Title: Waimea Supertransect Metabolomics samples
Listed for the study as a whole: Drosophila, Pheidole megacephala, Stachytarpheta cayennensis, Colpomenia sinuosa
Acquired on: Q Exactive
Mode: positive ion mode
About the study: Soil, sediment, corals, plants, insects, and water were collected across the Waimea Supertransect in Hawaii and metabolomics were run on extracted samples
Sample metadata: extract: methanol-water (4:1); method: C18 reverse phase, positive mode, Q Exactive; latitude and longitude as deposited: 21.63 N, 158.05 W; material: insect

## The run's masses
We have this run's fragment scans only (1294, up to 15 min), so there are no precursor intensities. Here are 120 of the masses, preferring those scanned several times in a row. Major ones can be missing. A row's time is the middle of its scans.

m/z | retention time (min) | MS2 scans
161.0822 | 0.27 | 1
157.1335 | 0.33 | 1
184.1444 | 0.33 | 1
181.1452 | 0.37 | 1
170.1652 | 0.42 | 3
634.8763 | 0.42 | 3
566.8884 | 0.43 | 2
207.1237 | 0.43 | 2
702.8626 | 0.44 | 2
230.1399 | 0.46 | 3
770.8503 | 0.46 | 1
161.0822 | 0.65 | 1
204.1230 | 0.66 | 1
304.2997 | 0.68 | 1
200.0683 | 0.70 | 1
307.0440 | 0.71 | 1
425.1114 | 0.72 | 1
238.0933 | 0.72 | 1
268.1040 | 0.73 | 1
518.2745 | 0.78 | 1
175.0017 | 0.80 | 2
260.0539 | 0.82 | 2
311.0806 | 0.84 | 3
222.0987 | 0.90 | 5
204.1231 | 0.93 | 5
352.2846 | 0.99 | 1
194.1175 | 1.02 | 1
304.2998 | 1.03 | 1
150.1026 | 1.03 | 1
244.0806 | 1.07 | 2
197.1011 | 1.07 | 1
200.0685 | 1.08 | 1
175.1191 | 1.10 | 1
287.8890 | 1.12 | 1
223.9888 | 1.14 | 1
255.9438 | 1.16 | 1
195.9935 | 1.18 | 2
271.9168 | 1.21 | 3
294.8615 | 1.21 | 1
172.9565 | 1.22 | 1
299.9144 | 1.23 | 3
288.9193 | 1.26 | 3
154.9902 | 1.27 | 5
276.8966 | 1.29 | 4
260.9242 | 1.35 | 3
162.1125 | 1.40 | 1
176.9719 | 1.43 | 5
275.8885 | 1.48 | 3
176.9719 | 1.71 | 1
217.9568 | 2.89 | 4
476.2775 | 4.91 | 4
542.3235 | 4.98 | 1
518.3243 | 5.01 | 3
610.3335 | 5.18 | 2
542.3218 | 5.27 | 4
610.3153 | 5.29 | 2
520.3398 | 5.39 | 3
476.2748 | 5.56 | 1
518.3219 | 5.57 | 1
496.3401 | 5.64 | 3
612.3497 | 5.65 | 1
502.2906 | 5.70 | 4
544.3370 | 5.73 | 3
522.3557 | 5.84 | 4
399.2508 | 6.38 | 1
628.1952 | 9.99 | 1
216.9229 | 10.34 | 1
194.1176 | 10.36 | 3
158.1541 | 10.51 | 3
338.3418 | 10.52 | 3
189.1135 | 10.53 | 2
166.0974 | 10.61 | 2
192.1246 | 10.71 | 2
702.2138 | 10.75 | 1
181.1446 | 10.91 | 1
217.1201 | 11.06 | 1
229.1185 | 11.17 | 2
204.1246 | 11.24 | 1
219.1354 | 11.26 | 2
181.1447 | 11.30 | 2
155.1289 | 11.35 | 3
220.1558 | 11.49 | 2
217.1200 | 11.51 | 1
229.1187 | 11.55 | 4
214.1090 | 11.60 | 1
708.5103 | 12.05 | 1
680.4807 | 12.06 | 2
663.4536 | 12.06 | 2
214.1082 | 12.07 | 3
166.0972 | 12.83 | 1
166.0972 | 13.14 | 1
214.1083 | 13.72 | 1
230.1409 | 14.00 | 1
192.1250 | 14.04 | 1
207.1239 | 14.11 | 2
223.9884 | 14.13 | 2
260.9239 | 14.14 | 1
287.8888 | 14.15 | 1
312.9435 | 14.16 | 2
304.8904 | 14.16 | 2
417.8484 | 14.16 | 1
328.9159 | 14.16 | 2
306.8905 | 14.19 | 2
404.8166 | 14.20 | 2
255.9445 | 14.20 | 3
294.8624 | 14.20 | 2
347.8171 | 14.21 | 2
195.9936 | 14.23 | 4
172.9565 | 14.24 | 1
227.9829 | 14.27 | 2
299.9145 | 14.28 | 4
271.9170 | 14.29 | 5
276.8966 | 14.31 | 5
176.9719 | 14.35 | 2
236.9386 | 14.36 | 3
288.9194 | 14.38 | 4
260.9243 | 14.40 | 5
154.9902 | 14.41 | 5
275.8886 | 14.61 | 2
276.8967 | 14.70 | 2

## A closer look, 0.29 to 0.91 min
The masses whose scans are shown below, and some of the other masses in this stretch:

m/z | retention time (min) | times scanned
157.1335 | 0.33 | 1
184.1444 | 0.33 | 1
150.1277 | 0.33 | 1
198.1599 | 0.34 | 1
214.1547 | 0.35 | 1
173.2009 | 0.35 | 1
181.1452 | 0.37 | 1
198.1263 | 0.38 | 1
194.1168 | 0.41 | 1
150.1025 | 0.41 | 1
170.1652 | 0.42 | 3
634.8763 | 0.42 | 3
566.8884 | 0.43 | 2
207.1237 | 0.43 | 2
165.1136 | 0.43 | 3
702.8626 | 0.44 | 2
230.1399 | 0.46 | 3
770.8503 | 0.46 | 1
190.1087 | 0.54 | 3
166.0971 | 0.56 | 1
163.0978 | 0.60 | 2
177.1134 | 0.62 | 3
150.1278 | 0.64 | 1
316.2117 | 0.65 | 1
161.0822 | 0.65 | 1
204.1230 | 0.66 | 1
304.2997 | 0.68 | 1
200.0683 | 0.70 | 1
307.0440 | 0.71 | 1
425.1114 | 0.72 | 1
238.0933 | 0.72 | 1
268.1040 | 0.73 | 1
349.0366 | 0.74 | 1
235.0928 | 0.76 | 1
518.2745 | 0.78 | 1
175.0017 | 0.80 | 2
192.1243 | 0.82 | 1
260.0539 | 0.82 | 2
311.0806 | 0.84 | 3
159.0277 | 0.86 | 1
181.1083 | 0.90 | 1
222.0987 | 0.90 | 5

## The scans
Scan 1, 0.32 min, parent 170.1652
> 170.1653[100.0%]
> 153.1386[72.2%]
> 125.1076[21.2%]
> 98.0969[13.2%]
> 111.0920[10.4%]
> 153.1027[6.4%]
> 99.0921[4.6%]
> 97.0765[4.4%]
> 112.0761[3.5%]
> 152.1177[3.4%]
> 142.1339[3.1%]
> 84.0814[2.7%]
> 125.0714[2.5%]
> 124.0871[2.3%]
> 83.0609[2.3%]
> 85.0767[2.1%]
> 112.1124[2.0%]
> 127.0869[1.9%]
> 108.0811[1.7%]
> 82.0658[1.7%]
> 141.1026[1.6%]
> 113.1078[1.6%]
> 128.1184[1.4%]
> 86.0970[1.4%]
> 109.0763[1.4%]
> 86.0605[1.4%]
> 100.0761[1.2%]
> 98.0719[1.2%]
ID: The ion is C9H20N3+.
Peak formulas, by exact mass:
- 97.0765 C5H9N2+ (loss of C4H11N)
- 98.0969 C6H12N+ (loss of C3H8N2)
- 99.0921 C5H11N2+ (loss of C4H9N)
- 111.0920 C6H11N2+ (loss of C3H9N)
- 125.1076 C7H13N2+ (loss of C2H7N)
- 142.1339 C7H16N3+ (loss of C2H4)
- 153.1386 C9H17N2+ (loss of NH3)
- 170.1653 C9H20N3+ (precursor)

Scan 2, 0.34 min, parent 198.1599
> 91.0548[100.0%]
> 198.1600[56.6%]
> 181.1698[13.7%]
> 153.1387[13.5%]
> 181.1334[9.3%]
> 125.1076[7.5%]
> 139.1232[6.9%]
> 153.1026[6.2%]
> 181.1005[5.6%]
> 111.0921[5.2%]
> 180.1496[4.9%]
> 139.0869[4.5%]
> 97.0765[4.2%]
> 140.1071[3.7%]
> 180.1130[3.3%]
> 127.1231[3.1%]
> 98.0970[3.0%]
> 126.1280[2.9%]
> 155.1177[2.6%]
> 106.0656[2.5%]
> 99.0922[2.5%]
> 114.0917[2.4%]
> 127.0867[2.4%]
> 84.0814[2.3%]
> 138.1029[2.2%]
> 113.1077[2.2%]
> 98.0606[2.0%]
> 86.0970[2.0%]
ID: Tentative composition C10H20N3O+.
Peak formulas, by exact mass:
- 91.0548 C7H7+
- 97.0765 C5H9N2+ (loss of C5H11NO)
- 111.0921 C6H11N2+ (loss of C4H9NO)
- 125.1076 C7H13N2+ (loss of C3H7NO)
- 139.0869 C7H11N2O+ (loss of C3H9N)
- 139.1232 C8H15N2+ (loss of C2H5NO)
- 153.1026 C8H13N2O+ (loss of C2H7N)
- 153.1387 C9H17N2+ (loss of CH3NO)
- 180.1496 C10H18N3+ (loss of H2O)
- 181.1334 C10H17N2O+ (loss of NH3)
- 198.1600 C10H20N3O+ (precursor)

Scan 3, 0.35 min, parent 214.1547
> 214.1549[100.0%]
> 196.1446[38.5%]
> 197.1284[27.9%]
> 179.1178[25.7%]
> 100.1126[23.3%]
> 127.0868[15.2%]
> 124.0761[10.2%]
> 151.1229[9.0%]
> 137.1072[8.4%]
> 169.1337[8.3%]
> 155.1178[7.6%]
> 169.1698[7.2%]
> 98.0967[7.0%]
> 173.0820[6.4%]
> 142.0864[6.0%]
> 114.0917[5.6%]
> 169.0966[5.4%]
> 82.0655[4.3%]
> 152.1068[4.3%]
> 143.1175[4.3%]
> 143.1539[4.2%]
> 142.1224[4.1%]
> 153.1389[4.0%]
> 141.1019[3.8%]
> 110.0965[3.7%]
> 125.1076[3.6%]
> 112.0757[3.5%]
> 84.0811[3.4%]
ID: The ion is C10H20N3O2+.
Peak formulas, by exact mass:
- 82.0655 C5H8N+ (loss of C5H12N2O2)
- 84.0811 C5H10N+ (loss of C5H10N2O2)
- 98.0967 C6H12N+ (loss of C4H8N2O2)
- 100.1126 C6H14N+ (loss of C4H6N2O2)
- 110.0965 C7H12N+ (loss of C3H8N2O2)
- 112.0757 C6H10NO+ (loss of C4H10N2O)
- 114.0917 C6H12NO+ (loss of C4H8N2O)
- 124.0761 C7H10NO+ (loss of C3H10N2O)
- 125.1076 C7H13N2+ (loss of C3H7NO2)
- 127.0868 C6H11N2O+ (loss of C4H9NO)
- 137.1072 C8H13N2+ (loss of C2H7NO2)
- 141.1019 C7H13N2O+ (loss of C3H7NO)
- 142.0864 C7H12NO2+ (loss of C3H8N2)
- 142.1224 C8H16NO+ (loss of C2H4N2O)
- 143.1175 C7H15N2O+ (loss of C3H5NO)
- 143.1539 C8H19N2+ (loss of C2HNO2)
- 151.1229 C9H15N2+ (loss of CH5NO2)
- 152.1068 C9H14NO+ (loss of CH6N2O)
- 153.1389 C9H17N2+ (loss of CH3NO2)
- 155.1178 C8H15N2O+ (loss of C2H5NO)
- 169.1337 C9H17N2O+ (loss of CH3NO)
- 179.1178 C10H15N2O+ (loss of H2O + NH3)
- 196.1446 C10H18N3O+ (loss of H2O)
- 197.1284 C10H17N2O2+ (loss of NH3)
- 214.1549 C10H20N3O2+ (precursor)

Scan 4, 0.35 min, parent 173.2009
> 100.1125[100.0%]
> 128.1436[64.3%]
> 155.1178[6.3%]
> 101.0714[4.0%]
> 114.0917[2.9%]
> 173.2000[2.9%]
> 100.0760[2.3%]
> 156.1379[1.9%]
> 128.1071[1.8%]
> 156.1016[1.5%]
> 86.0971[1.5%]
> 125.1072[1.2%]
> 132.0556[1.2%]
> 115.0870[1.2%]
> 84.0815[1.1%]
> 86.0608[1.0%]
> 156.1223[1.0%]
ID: Likely formula C10H24N2 ([M+H]+, ion C10H25N2+). Likely class: Organonitrogen compounds.
Possible structures for C10H24N2 [M+H]+ (probability):
- 0.13 1-N,1-N,3-N-triethylbutane-1,3-diamine, CCNC(C)CCN(CC)CC
- 0.87 not listed
Peak formulas, by exact mass:
- 100.1125 C6H14N+ (loss of C4H11N)
- 128.1436 C8H18N+ (loss of C2H7N)
- 173.2000 C10H25N2+ (precursor)

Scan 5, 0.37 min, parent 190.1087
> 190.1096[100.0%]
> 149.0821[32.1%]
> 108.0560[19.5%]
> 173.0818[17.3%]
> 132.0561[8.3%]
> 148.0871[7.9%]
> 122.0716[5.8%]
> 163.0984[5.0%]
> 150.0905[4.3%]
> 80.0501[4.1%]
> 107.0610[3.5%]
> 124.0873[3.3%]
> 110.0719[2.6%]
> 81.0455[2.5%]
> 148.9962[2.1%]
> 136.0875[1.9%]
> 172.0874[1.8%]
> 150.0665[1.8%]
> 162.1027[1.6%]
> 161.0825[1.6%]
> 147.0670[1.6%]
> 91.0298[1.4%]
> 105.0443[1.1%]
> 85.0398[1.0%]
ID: The ion is C9H12N5+.
Peak formulas, by exact mass:
- 80.0501 C5H6N+ (loss of C4H6N4)
- 81.0455 C4H5N2+ (loss of C5H7N3)
- 91.0298 C5H3N2+ (loss of C4H9N3)
- 107.0610 C6H7N2+ (loss of C3H5N3)
- 108.0560 C5H6N3+ (loss of C4H6N2)
- 110.0719 C5H8N3+ (loss of C4H4N2)
- 122.0716 C6H8N3+ (loss of C3H4N2)
- 124.0873 C6H10N3+ (loss of C3H2N2)
- 132.0561 C7H6N3+ (loss of C2H6N2)
- 136.0875 C7H10N3+ (loss of C2H2N2)
- 147.0670 C7H7N4+ (loss of C2H5N)
- 148.0871 C8H10N3+ (loss of CH2N2)
- 149.0821 C7H9N4+ (loss of C2H3N)
- 150.0905 C7H10N4+•
- 161.0825 C8H9N4+ (loss of CH3N)
- 163.0984 C8H11N4+ (loss of HCN)
- 190.1096 C9H12N5+ (precursor)

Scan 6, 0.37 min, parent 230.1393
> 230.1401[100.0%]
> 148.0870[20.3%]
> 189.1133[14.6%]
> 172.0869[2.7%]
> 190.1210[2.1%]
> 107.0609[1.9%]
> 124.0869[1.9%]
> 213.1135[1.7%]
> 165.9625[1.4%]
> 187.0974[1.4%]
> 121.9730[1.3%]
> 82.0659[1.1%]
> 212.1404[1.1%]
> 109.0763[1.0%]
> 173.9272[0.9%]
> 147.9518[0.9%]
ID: The ion is C12H16N5+. Likely class: Diazines.
Peak formulas, by exact mass:
- 82.0659 C5H8N+ (loss of C7H8N4)
- 107.0609 C6H7N2+ (loss of C6H9N3)
- 109.0763 C6H9N2+ (loss of C6H7N3)
- 124.0869 C6H10N3+ (loss of C6H6N2)
- 148.0870 C8H10N3+ (loss of C4H6N2)
- 172.0869 C10H10N3+ (loss of C2H6N2)
- 213.1135 C12H13N4+ (loss of NH3)
- 230.1401 C12H16N5+ (precursor)

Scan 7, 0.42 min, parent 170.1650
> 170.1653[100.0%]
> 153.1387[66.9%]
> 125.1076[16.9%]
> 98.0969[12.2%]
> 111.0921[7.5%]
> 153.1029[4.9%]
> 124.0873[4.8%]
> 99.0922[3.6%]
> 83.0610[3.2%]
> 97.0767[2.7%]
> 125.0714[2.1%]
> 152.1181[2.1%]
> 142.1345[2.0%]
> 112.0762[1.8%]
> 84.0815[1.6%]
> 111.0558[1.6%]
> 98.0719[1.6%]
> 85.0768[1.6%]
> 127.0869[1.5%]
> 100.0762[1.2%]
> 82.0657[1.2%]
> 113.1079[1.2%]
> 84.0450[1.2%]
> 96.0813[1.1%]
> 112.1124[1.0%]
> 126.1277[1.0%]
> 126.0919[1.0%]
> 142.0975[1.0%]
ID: The ion is C9H20N3+.
Peak formulas, by exact mass:
- 83.0610 C4H7N2+ (loss of C5H13N)
- 98.0969 C6H12N+ (loss of C3H8N2)
- 99.0922 C5H11N2+ (loss of C4H9N)
- 111.0921 C6H11N2+ (loss of C3H9N)
- 125.1076 C7H13N2+ (loss of C2H7N)
- 153.1387 C9H17N2+ (loss of NH3)
- 170.1653 C9H20N3+ (precursor)

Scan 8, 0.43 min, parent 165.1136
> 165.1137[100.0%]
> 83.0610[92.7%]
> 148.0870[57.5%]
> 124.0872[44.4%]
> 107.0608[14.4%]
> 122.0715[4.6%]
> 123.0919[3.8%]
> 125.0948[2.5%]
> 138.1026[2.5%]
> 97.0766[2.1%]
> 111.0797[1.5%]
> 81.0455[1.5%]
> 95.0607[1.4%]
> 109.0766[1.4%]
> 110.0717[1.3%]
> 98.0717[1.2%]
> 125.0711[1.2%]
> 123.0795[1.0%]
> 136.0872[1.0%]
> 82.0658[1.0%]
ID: The ion is C8H13N4+.
Peak formulas, by exact mass:
- 83.0610 C4H7N2+ (loss of C4H6N2)
- 107.0608 C6H7N2+ (loss of C2H6N2)
- 122.0715 C6H8N3+ (loss of C2H5N)
- 123.0919 C7H11N2+ (loss of CH2N2)
- 124.0872 C6H10N3+ (loss of C2H3N)
- 148.0870 C8H10N3+ (loss of NH3)
- 165.1137 C8H13N4+ (precursor)

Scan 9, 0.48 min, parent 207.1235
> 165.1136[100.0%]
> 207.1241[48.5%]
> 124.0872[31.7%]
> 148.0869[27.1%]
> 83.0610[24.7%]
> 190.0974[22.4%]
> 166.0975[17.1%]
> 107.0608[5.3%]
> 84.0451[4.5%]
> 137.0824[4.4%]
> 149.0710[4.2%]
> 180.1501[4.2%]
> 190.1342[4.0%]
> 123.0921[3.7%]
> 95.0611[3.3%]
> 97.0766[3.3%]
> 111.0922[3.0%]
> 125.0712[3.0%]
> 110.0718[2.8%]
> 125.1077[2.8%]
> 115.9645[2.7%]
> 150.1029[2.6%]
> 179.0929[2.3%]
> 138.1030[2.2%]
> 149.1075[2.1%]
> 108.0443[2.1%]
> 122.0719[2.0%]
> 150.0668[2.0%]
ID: Likely formula C10H14N4O ([M+H]+, ion C10H15N4O+).
Peak formulas, by exact mass:
- 83.0610 C4H7N2+ (loss of C6H8N2O)
- 84.0451 C4H6NO+ (loss of C6H9N3)
- 107.0608 C6H7N2+ (loss of C4H8N2O)
- 124.0872 C6H10N3+ (loss of C4H5NO)
- 137.0824 C6H9N4+ (loss of C4H6O)
- 148.0869 C8H10N3+ (loss of C2H5NO)
- 149.0710 C8H9N2O+ (loss of C2H6N2)
- 165.1136 C8H13N4+ (loss of C2H2O)
- 166.0975 C8H12N3O+ (loss of C2H3N)
- 190.0974 C10H12N3O+ (loss of NH3)
- 207.1241 C10H15N4O+ (precursor)

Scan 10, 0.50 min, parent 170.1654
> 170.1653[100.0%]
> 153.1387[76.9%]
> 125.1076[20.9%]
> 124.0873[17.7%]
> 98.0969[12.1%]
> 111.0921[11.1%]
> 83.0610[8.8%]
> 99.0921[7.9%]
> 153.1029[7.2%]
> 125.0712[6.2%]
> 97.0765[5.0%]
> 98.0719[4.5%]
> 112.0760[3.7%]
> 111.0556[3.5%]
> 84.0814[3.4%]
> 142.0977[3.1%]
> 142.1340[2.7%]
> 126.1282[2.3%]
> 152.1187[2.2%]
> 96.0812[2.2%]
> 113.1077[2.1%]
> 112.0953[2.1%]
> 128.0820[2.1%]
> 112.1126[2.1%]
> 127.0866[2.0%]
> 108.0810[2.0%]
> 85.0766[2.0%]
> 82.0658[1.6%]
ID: The ion is C9H20N3+.
Peak formulas, by exact mass:
- 83.0610 C4H7N2+ (loss of C5H13N)
- 84.0814 C5H10N+ (loss of C4H10N2)
- 97.0765 C5H9N2+ (loss of C4H11N)
- 98.0719 C4H8N3+ (loss of C5H12)
- 98.0969 C6H12N+ (loss of C3H8N2)
- 99.0921 C5H11N2+ (loss of C4H9N)
- 111.0921 C6H11N2+ (loss of C3H9N)
- 125.1076 C7H13N2+ (loss of C2H7N)
- 153.1387 C9H17N2+ (loss of NH3)
- 170.1653 C9H20N3+ (precursor)

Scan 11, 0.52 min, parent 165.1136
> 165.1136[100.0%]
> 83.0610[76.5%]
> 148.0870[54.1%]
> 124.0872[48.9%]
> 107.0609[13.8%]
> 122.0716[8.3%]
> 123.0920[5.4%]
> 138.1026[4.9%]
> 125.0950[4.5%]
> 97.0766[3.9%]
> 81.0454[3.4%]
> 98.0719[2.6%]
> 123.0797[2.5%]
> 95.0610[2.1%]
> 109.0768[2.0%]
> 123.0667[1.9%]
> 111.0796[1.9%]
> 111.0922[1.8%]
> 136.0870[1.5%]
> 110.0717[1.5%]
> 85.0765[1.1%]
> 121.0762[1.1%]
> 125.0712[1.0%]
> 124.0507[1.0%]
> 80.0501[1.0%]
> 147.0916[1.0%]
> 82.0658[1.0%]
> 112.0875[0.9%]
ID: The ion is C8H13N4+.
Peak formulas, by exact mass:
- 81.0454 C4H5N2+ (loss of C4H8N2)
- 83.0610 C4H7N2+ (loss of C4H6N2)
- 97.0766 C5H9N2+ (loss of C3H4N2)
- 107.0609 C6H7N2+ (loss of C2H6N2)
- 122.0716 C6H8N3+ (loss of C2H5N)
- 123.0920 C7H11N2+ (loss of CH2N2)
- 124.0872 C6H10N3+ (loss of C2H3N)
- 138.1026 C7H12N3+ (loss of HCN)
- 148.0870 C8H10N3+ (loss of NH3)
- 165.1136 C8H13N4+ (precursor)

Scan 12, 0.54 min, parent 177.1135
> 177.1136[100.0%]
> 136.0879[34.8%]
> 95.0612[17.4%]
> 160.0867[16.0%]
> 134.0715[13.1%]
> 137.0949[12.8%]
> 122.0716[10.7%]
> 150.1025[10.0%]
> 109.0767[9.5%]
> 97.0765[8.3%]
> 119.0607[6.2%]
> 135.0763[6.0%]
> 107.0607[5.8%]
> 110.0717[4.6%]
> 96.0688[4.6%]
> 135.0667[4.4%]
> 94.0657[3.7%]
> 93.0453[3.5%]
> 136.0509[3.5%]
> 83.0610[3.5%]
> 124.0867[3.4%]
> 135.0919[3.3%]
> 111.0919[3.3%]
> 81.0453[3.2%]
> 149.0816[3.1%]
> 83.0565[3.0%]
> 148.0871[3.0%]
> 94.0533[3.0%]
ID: The ion is C9H13N4+.
Peak formulas, by exact mass:
- 81.0453 C4H5N2+ (loss of C5H8N2)
- 83.0610 C4H7N2+ (loss of C5H6N2)
- 93.0453 C5H5N2+ (loss of C4H8N2)
- 94.0657 C6H8N+ (loss of C3H5N3)
- 95.0612 C5H7N2+ (loss of C4H6N2)
- 97.0765 C5H9N2+ (loss of C4H4N2)
- 107.0607 C6H7N2+ (loss of C3H6N2)
- 109.0767 C6H9N2+ (loss of C3H4N2)
- 110.0717 C5H8N3+ (loss of C4H5N)
- 111.0919 C6H11N2+ (loss of C3H2N2)
- 119.0607 C7H7N2+ (loss of C2H6N2)
- 122.0716 C6H8N3+ (loss of C3H5N)
- 124.0867 C6H10N3+ (loss of C3H3N)
- 134.0715 C7H8N3+ (loss of C2H5N)
- 135.0667 C6H7N4+ (loss of C3H6)
- 135.0919 C8H11N2+ (loss of CH2N2)
- 136.0879 C7H10N3+ (loss of C2H3N)
- 137.0949 C7H11N3+•
- 148.0871 C8H10N3+ (loss of CH3N)
- 150.1025 C8H12N3+ (loss of HCN)
- 160.0867 C9H10N3+ (loss of NH3)
- 177.1136 C9H13N4+ (precursor)

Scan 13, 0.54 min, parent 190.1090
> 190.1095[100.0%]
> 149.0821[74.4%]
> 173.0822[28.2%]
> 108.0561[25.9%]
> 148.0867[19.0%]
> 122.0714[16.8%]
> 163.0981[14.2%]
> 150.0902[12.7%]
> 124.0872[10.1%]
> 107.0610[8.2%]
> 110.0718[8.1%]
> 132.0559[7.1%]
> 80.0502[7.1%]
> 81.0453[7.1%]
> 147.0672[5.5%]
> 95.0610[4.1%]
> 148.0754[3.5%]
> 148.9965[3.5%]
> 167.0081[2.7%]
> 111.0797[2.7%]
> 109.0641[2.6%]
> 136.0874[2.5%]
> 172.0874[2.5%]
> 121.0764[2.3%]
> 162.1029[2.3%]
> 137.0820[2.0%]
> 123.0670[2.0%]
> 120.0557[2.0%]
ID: The ion is C9H12N5+.
Peak formulas, by exact mass:
- 80.0502 C5H6N+ (loss of C4H6N4)
- 81.0453 C4H5N2+ (loss of C5H7N3)
- 95.0610 C5H7N2+ (loss of C4H5N3)
- 107.0610 C6H7N2+ (loss of C3H5N3)
- 108.0561 C5H6N3+ (loss of C4H6N2)
- 110.0718 C5H8N3+ (loss of C4H4N2)
- 122.0714 C6H8N3+ (loss of C3H4N2)
- 124.0872 C6H10N3+ (loss of C3H2N2)
- 132.0559 C7H6N3+ (loss of C2H6N2)
- 147.0672 C7H7N4+ (loss of C2H5N)
- 148.0867 C8H10N3+ (loss of CH2N2)
- 149.0821 C7H9N4+ (loss of C2H3N)
- 150.0902 C7H10N4+•
- 163.0981 C8H11N4+ (loss of HCN)
- 173.0822 C9H9N4+ (loss of NH3)
- 190.1095 C9H12N5+ (precursor)

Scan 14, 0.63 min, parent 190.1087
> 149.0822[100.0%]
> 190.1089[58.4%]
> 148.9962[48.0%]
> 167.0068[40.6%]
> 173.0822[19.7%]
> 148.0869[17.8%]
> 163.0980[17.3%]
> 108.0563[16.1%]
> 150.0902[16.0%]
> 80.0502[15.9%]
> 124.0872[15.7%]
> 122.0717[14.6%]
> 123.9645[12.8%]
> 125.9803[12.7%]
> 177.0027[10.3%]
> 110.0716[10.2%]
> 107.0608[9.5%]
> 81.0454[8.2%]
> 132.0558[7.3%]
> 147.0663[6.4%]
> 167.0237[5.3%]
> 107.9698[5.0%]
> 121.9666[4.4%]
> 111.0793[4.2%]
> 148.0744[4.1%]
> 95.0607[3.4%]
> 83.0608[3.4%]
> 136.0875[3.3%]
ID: The ion is C9H12N5+.
Peak formulas, by exact mass:
- 80.0502 C5H6N+ (loss of C4H6N4)
- 81.0454 C4H5N2+ (loss of C5H7N3)
- 107.0608 C6H7N2+ (loss of C3H5N3)
- 108.0563 C5H6N3+ (loss of C4H6N2)
- 110.0716 C5H8N3+ (loss of C4H4N2)
- 122.0717 C6H8N3+ (loss of C3H4N2)
- 124.0872 C6H10N3+ (loss of C3H2N2)
- 132.0558 C7H6N3+ (loss of C2H6N2)
- 147.0663 C7H7N4+ (loss of C2H5N)
- 148.0869 C8H10N3+ (loss of CH2N2)
- 149.0822 C7H9N4+ (loss of C2H3N)
- 150.0902 C7H10N4+•
- 163.0980 C8H11N4+ (loss of HCN)
- 173.0822 C9H9N4+ (loss of NH3)
- 190.1089 C9H12N5+ (precursor)

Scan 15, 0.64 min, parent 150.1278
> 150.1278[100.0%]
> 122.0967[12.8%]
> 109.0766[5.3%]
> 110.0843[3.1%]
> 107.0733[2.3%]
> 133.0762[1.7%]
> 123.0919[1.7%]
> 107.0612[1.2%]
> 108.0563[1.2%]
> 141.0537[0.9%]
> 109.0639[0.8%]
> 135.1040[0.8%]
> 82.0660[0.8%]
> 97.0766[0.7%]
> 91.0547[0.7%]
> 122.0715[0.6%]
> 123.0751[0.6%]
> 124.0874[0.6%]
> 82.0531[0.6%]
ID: The ion is C10H16N+.
Peak formulas, by exact mass:
- 82.0660 C5H8N+ (loss of C5H8)
- 91.0547 C7H7+ (loss of C3H9N)
- 107.0733 C7H9N+•
- 122.0967 C8H12N+ (loss of C2H4)
- 150.1278 C10H16N+ (precursor)

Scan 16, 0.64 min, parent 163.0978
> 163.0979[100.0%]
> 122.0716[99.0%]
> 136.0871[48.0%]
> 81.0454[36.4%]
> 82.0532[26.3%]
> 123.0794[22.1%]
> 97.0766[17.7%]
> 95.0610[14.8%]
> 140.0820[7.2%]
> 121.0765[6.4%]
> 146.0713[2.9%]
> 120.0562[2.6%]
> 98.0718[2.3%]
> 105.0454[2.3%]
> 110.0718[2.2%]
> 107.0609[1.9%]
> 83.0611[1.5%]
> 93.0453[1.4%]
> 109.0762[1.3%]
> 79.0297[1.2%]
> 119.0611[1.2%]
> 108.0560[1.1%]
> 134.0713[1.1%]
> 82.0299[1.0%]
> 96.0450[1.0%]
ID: The ion is C8H11N4+.
Peak formulas, by exact mass:
- 81.0454 C4H5N2+ (loss of C4H6N2)
- 95.0610 C5H7N2+ (loss of C3H4N2)
- 97.0766 C5H9N2+ (loss of C3H2N2)
- 121.0765 C7H9N2+ (loss of CH2N2)
- 122.0716 C6H8N3+ (loss of C2H3N)
- 123.0794 C6H9N3+•
- 136.0871 C7H10N3+ (loss of HCN)
- 163.0979 C8H11N4+ (precursor)

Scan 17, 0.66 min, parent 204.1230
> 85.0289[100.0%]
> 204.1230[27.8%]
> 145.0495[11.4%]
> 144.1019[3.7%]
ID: The ion is C9H18NO4+. Likely class: Carboxylic acids and derivatives.
Peak formulas, by exact mass:
- 85.0289 C4H5O2+ (loss of C5H13NO2)
- 145.0495 C6H9O4+ (loss of C3H9N)
- 204.1230 C9H18NO4+ (precursor)

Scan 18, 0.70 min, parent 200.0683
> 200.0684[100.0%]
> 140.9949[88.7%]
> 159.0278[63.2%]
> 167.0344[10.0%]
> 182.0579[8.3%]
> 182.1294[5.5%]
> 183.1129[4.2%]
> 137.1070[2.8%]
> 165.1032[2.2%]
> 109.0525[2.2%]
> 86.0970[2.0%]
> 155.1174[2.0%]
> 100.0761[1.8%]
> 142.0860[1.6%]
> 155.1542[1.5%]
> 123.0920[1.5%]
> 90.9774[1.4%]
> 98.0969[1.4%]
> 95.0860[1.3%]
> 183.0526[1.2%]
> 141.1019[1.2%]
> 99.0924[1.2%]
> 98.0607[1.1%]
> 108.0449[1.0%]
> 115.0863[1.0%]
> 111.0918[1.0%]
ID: The ion is C7H15KNO3+. Another ion of the same compound would help confirm this.
Peak formulas, by exact mass:
- 140.9949 C4H6KO3+ (loss of C3H9N)
- 182.0579 C7H13KNO2+ (loss of H2O)
- 200.0684 C7H15KNO3+ (precursor)

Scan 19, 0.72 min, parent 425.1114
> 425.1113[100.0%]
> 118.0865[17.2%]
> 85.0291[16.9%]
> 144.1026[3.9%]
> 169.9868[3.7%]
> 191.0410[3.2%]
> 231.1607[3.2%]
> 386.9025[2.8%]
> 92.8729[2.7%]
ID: Fragments with one fitting formula: 144.1026 C7H14NO2+, 118.0865 C5H12NO2+, 85.0291 C4H5O2+. No confident formula. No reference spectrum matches.

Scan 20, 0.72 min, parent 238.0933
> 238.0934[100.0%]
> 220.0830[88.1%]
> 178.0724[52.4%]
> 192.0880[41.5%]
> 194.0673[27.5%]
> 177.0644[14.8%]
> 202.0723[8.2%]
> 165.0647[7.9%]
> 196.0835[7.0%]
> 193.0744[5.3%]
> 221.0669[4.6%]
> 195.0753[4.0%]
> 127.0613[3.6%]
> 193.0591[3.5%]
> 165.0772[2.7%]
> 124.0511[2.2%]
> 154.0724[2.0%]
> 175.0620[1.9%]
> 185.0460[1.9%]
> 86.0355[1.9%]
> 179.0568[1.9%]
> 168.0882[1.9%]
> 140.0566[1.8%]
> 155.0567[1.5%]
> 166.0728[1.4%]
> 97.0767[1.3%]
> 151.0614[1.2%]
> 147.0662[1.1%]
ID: The ion is C9H12N5O3+. Likely class: Pteridines and derivatives.
Peak formulas, by exact mass:
- 127.0613 C4H7N4O+ (loss of C5H5NO2)
- 177.0644 C7H7N5O+•
- 178.0724 C7H8N5O+ (loss of C2H4O2)
- 192.0880 C8H10N5O+ (loss of CH2O2)
- 194.0673 C7H8N5O2+ (loss of C2H4O)
- 196.0835 C7H10N5O2+ (loss of C2H2O)
- 202.0723 C9H8N5O+ (loss of 2 H2O)
- 220.0830 C9H10N5O2+ (loss of H2O)
- 221.0669 C9H9N4O3+ (loss of NH3)
- 238.0934 C9H12N5O3+ (precursor)

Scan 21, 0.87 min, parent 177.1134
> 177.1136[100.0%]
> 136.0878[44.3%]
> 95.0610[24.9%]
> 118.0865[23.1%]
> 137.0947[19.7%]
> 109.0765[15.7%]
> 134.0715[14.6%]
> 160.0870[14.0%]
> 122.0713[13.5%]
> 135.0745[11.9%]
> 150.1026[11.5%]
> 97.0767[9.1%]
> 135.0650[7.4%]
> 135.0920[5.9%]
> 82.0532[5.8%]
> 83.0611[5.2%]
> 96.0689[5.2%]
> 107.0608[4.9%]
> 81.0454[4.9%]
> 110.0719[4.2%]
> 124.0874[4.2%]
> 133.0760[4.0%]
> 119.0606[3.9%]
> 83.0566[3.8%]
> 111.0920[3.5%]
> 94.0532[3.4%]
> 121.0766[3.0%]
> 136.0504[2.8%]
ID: The ion is C9H13N4+.
Peak formulas, by exact mass:
- 81.0454 C4H5N2+ (loss of C5H8N2)
- 83.0611 C4H7N2+ (loss of C5H6N2)
- 95.0610 C5H7N2+ (loss of C4H6N2)
- 97.0767 C5H9N2+ (loss of C4H4N2)
- 107.0608 C6H7N2+ (loss of C3H6N2)
- 109.0765 C6H9N2+ (loss of C3H4N2)
- 110.0719 C5H8N3+ (loss of C4H5N)
- 111.0920 C6H11N2+ (loss of C3H2N2)
- 119.0606 C7H7N2+ (loss of C2H6N2)
- 121.0766 C7H9N2+ (loss of C2H4N2)
- 122.0713 C6H8N3+ (loss of C3H5N)
- 124.0874 C6H10N3+ (loss of C3H3N)
- 133.0760 C8H9N2+ (loss of CH4N2)
- 134.0715 C7H8N3+ (loss of C2H5N)
- 135.0920 C8H11N2+ (loss of CH2N2)
- 136.0878 C7H10N3+ (loss of C2H3N)
- 137.0947 C7H11N3+•
- 150.1026 C8H12N3+ (loss of HCN)
- 160.0870 C9H10N3+ (loss of NH3)
- 177.1136 C9H13N4+ (precursor)

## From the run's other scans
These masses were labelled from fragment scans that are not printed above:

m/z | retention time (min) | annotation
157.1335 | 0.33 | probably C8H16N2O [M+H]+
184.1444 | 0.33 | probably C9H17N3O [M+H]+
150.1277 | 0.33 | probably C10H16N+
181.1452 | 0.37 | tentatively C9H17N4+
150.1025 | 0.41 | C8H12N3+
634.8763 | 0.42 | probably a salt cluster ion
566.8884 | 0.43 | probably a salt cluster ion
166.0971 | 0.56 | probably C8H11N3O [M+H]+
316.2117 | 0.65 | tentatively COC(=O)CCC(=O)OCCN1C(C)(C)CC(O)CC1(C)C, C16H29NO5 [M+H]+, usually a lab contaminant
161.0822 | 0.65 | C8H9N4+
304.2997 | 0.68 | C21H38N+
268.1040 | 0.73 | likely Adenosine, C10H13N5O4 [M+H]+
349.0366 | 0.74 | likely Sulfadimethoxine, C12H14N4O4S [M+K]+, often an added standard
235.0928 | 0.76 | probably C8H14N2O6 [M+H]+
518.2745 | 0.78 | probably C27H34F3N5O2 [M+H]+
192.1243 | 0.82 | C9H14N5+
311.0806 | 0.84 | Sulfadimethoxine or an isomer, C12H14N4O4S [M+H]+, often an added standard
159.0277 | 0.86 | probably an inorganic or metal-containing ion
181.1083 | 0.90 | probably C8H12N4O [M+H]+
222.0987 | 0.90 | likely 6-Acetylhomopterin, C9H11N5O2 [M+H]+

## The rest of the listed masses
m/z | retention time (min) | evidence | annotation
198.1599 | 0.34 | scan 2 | tentatively C10H20N3O+
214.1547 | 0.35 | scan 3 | C10H20N3O2+
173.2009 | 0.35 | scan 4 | probably C10H24N2 [M+H]+
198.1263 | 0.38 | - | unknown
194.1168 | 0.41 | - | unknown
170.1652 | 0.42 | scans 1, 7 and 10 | C9H20N3+
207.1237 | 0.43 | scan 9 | probably C10H14N4O [M+H]+
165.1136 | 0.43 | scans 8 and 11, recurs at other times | C8H13N4+ (perhaps background, or a peak's tail)
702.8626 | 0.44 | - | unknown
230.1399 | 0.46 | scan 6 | C12H16N5+
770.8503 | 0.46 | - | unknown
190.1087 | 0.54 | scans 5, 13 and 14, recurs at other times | C9H12N5+ (perhaps background, or a peak's tail)
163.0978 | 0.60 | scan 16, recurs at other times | C8H11N4+ (perhaps background, or a peak's tail)
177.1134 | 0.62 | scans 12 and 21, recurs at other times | C9H13N4+ (perhaps background, or a peak's tail)
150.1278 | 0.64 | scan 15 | C10H16N+
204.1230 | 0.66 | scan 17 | C9H18NO4+
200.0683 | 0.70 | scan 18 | probably C7H15KNO3+
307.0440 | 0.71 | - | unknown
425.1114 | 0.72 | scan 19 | unknown
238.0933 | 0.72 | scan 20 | C9H12N5O3+
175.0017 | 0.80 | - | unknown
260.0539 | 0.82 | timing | probably [M+K]+ of the molecule that gives 222.0987 (likely 6-Acetylhomopterin)

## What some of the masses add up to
- At 0.90 min, 2 masses probably come from one molecule, likely 6-Acetylhomopterin (C9H11N5O2): 222.0987 [M+H]+ and 260.0539 [M+K]+.